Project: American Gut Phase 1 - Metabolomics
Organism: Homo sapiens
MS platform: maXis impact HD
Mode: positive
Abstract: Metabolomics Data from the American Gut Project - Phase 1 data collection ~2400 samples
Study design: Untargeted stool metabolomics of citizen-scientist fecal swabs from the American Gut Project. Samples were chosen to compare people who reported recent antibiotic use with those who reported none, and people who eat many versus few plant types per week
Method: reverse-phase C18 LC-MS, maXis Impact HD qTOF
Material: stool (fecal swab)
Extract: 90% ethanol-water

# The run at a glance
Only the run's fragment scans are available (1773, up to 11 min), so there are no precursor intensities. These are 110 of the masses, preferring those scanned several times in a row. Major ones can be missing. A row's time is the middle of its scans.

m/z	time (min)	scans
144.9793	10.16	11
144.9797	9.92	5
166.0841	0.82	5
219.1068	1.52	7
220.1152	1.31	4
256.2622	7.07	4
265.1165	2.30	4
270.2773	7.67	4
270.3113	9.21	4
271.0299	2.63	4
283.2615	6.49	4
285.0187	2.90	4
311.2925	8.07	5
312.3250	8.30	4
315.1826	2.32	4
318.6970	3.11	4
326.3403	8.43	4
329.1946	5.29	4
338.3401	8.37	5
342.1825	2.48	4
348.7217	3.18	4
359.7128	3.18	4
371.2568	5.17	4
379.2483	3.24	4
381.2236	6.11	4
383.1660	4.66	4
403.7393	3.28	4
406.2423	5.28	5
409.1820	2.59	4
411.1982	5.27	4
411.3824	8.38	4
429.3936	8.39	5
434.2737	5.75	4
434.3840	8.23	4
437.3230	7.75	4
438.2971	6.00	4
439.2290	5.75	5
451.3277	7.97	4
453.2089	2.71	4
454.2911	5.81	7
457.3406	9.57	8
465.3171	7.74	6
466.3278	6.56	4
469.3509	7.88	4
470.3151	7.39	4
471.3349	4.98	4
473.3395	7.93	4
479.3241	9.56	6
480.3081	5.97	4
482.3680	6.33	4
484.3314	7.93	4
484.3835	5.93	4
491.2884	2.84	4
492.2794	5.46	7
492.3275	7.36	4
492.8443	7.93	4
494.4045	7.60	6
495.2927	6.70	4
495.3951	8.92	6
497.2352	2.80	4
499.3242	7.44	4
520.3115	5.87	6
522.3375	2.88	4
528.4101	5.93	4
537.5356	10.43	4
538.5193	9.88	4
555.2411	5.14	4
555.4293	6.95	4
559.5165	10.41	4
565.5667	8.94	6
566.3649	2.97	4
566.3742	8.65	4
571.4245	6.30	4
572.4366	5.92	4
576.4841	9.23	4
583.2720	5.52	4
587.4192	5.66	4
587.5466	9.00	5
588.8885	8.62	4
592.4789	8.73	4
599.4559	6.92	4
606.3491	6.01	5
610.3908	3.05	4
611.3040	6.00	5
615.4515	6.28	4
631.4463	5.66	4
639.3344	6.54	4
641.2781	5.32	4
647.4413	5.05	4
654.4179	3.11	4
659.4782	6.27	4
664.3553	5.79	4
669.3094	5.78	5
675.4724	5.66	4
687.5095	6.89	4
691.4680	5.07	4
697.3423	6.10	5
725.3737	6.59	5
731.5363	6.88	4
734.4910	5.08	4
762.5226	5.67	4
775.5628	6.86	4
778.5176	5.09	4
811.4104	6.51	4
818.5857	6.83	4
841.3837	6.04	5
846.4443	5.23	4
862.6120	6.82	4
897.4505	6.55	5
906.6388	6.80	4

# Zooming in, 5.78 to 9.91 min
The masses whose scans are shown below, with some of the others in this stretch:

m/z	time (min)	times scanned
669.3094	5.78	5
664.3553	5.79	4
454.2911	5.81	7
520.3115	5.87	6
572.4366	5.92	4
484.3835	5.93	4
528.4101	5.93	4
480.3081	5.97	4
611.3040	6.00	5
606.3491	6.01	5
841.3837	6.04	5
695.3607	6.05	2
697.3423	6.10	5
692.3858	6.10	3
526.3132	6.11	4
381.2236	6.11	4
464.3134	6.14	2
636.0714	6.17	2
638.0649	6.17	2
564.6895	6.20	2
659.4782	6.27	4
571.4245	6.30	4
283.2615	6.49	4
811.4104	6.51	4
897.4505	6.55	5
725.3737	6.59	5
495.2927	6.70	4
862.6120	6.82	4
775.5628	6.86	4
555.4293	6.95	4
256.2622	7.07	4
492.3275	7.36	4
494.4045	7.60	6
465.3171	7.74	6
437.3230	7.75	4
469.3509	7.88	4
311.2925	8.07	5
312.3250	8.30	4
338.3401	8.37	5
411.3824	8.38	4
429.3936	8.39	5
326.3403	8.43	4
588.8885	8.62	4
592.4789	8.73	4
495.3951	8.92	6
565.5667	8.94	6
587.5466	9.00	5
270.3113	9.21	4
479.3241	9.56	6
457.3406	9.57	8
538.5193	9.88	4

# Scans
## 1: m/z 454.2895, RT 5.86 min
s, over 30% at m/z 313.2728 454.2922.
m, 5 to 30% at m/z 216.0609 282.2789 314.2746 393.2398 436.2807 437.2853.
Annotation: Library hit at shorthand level: LPE 16:0 | C21H44NO7P | [M+H]+. Branching and the place of the chain on the backbone are not determined. (lysophosphatidylethanolamine).
Peak formulas, by exact mass: 454.2922: C21H45NO7P+ precursor | 436.2807: C21H43NO6P+ (H2O lost) | 393.2398: C19H38O6P+ (C2H7NO lost) | 313.2728: C19H37O3+ | 282.2789: C18H36NO+

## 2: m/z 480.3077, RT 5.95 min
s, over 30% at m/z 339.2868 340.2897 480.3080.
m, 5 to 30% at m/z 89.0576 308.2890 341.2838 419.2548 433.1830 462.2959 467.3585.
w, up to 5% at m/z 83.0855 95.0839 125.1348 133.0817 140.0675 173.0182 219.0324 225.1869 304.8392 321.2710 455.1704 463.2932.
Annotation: Level 3: LPE 18:1 | C23H46NO7P | [M+H]+.
Peak formulas, by exact mass: 480.3080: C23H47NO7P+ precursor | 462.2959: C23H45NO6P+ (H2O lost) | 419.2548: C21H40O6P+ (C2H7NO lost) | 339.2868: C21H39O3+

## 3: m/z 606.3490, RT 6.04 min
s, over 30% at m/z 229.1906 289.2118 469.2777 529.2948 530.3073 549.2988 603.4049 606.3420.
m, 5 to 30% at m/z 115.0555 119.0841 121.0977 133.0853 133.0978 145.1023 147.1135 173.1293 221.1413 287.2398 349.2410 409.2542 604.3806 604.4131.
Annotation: Best ion formula, uncertain: C29H52NO12+. A better scan would help confirm this. Much of the strong signal is not assigned to this ion.

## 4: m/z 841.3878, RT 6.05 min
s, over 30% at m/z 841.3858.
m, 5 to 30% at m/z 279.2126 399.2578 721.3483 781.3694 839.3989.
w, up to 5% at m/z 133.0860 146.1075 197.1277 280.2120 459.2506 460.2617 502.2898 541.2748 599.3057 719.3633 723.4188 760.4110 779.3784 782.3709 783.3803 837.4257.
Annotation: Best ion formula, uncertain: C39H62NaO18+. This ion alone may not settle the call.

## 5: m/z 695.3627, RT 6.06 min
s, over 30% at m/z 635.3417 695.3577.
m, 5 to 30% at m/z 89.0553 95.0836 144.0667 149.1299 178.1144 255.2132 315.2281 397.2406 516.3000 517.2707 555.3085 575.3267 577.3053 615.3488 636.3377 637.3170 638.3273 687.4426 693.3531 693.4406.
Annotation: Best ion formula, uncertain: C34H56NaO13+. A better scan would help confirm this.

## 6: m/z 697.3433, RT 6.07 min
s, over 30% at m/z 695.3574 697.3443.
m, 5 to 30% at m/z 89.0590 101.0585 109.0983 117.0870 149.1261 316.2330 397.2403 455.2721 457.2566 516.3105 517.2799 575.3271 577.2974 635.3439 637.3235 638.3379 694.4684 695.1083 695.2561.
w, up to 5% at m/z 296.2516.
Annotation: Best ion formula, uncertain: C33H54NaO14+. A better scan would help confirm this.

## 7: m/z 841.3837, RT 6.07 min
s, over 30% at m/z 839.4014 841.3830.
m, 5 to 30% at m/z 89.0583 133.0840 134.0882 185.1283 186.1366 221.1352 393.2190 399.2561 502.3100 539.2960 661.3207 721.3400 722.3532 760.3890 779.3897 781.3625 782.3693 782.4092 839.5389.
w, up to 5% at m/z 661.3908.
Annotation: Best ion formula, uncertain: C39H62NaO18+. This ion alone may not settle the call.

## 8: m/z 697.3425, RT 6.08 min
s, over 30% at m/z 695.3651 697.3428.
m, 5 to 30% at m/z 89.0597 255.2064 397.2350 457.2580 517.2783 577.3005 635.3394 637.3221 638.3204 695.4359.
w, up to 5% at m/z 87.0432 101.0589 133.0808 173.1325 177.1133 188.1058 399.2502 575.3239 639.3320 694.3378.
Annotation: Best ion formula, uncertain: C33H54NaO14+. A better scan would help confirm this. Estimated probability 0.75.
Peak formulas, by exact mass: 697.3428: C33H54NaO14+ precursor | 639.3320: C31H52NaO12+ (C2H2O2 lost) | 635.3394: C32H52NaO11+ (CH2O3 lost) | 517.2783: C27H42NaO8+ | 457.2580: C25H38NaO6+ | 397.2350: C23H34NaO4+ | 173.1325: C13H17+ | 101.0589: C5H9O2+ | 89.0597: C4H9O2+ | 87.0432: C4H7O2+

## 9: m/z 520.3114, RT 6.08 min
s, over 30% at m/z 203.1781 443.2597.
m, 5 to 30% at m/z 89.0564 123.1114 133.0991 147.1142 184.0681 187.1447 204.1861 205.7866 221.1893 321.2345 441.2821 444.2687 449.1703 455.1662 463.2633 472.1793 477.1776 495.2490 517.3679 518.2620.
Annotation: Best ion formula, uncertain: C25H46NO10+. Estimated probability 0.66.
Peak formulas, by exact mass: 444.2687: C23H40O8+• | 441.2821: C24H41O7+ (CH5NO3 lost) | 221.1893: C15H25O+ | 203.1781: C15H23+

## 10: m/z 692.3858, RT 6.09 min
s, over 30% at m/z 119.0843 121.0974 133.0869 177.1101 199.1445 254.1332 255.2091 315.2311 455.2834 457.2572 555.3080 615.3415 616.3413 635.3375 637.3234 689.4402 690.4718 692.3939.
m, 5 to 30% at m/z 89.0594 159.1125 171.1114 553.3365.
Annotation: Fragments with one fitting formula: 89.0594 C4H9O2+. Possible markers: 89.0594 (polyethylene glycol unit).

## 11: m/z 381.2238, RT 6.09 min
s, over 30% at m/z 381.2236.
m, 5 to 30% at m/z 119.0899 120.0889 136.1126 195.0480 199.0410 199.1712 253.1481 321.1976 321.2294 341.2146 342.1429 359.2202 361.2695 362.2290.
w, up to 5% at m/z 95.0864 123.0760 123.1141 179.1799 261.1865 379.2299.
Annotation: Best ion formula, uncertain: C19H34NaO6+. A better scan would help confirm this.

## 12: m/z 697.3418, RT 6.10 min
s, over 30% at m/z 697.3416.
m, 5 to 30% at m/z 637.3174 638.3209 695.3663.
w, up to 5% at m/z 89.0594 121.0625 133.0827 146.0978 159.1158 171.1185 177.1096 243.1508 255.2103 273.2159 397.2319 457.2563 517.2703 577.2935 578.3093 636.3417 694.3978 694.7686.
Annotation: Best ion formula, uncertain: C33H54NaO14+. A better scan would help confirm this.

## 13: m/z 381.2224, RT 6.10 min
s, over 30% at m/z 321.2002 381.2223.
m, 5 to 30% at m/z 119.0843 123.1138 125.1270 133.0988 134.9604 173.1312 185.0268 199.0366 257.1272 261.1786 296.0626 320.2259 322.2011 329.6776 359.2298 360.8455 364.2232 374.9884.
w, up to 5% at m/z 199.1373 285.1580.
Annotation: Best ion formula, uncertain: C19H34NaO6+. A better scan would help confirm this.

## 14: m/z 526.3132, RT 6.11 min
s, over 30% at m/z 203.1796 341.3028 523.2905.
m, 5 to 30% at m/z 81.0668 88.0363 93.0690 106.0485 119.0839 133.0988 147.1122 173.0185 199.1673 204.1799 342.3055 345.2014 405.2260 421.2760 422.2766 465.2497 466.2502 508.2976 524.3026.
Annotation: Likely the lipid LPS 18:0 (C24H48NO9P, [M+H]+). Estimated probability 0.81.
Peak formulas, by exact mass: 345.2014: C14H34O7P+ | 341.3028: C21H41O3+ | 203.1796: C15H23+ | 93.0690: C7H9+

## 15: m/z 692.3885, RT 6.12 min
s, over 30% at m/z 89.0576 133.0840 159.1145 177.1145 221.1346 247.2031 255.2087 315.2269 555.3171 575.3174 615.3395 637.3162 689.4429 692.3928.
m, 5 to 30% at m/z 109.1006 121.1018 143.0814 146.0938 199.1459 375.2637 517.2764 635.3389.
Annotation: Best ion formula, uncertain: C33H58NO14+. A better scan would help confirm this.

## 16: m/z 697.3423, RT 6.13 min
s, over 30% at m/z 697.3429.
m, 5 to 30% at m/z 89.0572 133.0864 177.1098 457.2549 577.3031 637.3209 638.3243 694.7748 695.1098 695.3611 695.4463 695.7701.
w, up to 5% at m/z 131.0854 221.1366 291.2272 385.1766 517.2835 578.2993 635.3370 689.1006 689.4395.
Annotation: Best ion formula, uncertain: C33H54NaO14+. A better scan would help confirm this.

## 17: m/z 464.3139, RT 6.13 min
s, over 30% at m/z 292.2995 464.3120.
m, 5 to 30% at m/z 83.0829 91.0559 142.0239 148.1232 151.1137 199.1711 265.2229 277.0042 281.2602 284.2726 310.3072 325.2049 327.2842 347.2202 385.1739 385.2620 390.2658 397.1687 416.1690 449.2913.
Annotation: Ion formula C23H47NO6P+; adduct and structure open. A better scan would help confirm this.

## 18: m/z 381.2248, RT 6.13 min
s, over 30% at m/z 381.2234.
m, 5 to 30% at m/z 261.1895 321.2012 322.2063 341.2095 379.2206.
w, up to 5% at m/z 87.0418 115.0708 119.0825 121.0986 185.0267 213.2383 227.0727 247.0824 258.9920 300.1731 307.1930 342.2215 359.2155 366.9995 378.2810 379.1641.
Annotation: Best ion formula, uncertain: C19H34NaO6+. A better scan would help confirm this.

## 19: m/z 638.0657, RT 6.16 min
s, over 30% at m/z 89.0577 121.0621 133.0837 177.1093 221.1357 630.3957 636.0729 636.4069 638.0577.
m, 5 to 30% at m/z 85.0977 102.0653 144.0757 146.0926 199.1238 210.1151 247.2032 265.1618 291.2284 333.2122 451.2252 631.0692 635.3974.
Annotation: Fragments with one fitting formula: 144.0757 C5H10N3O2+, 102.0653 C3H8N3O+.

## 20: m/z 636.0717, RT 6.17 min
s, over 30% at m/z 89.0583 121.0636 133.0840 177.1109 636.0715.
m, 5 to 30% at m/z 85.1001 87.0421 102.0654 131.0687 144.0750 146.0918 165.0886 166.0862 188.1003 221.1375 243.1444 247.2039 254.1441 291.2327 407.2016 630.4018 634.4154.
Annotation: Fragments with one fitting formula: 146.0918 C5H12N3O2+, 102.0654 C3H8N3O+, 85.1001 C6H13+.

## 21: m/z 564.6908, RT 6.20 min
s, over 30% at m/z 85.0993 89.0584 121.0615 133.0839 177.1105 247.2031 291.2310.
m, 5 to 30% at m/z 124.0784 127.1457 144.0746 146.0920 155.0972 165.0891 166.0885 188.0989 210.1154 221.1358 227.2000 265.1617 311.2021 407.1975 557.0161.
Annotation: Not annotated.

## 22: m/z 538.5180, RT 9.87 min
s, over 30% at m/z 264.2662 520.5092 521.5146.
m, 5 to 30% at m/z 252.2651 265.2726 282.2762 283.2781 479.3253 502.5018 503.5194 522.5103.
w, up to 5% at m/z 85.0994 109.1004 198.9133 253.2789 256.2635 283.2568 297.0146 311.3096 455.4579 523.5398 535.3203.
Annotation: ceramide; Cer 18:1;O2/16:0; C34H67NO3; [M+H]+.
Peak formulas, by exact mass: 520.5092: C34H66NO2+ (H2O lost) | 256.2635: C16H34NO+

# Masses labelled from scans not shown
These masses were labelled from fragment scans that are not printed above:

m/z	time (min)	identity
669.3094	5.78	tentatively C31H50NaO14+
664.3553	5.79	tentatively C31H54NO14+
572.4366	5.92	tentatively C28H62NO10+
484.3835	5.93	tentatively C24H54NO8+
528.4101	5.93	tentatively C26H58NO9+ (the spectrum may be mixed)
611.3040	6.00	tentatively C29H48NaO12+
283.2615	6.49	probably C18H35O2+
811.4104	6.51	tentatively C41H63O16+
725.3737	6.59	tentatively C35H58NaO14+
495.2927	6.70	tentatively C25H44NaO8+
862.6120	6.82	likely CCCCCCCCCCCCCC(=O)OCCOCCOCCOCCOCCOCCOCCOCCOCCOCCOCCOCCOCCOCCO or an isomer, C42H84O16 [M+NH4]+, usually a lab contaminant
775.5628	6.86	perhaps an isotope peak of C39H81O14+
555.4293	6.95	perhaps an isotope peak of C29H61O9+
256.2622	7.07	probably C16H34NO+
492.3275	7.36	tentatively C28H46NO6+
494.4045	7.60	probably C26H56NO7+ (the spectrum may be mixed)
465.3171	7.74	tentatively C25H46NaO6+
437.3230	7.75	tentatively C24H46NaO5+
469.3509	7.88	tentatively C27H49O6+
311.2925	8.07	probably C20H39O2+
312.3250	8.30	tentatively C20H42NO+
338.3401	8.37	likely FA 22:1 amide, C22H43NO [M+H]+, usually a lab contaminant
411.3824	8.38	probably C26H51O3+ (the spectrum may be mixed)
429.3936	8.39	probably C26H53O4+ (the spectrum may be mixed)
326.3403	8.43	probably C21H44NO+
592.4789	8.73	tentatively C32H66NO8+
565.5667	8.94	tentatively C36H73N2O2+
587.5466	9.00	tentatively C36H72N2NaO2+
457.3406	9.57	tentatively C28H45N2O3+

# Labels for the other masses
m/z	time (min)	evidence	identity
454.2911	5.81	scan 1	putatively LPE 16:0, C21H44NO7P [M+H]+
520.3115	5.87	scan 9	tentatively C25H46NO10+
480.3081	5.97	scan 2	LPE 18:1, C23H46NO7P [M+H]+
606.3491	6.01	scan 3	tentatively C29H52NO12+ (the spectrum may be mixed)
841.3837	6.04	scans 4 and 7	tentatively C39H62NaO18+
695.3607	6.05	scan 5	tentatively C34H56NaO13+
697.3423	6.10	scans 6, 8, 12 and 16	tentatively C33H54NaO14+
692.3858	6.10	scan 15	tentatively C33H58NO14+
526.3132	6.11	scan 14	likely LPS 18:0, C24H48NO9P [M+H]+
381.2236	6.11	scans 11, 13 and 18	tentatively C19H34NaO6+
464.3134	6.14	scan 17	probably C23H47NO6P+
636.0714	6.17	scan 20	not assigned
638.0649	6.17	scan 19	not assigned
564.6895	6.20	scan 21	not assigned
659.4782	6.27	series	probably an ethoxylated polymer, one of a series 44.026 Da apart in neutral mass
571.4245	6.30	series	probably an ethoxylated polymer, one of a series 44.026 Da apart in neutral mass
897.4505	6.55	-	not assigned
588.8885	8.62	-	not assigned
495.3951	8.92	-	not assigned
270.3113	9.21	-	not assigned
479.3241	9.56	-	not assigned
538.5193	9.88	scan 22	Cer 18:1;O2/16:0, C34H67NO3 [M+H]+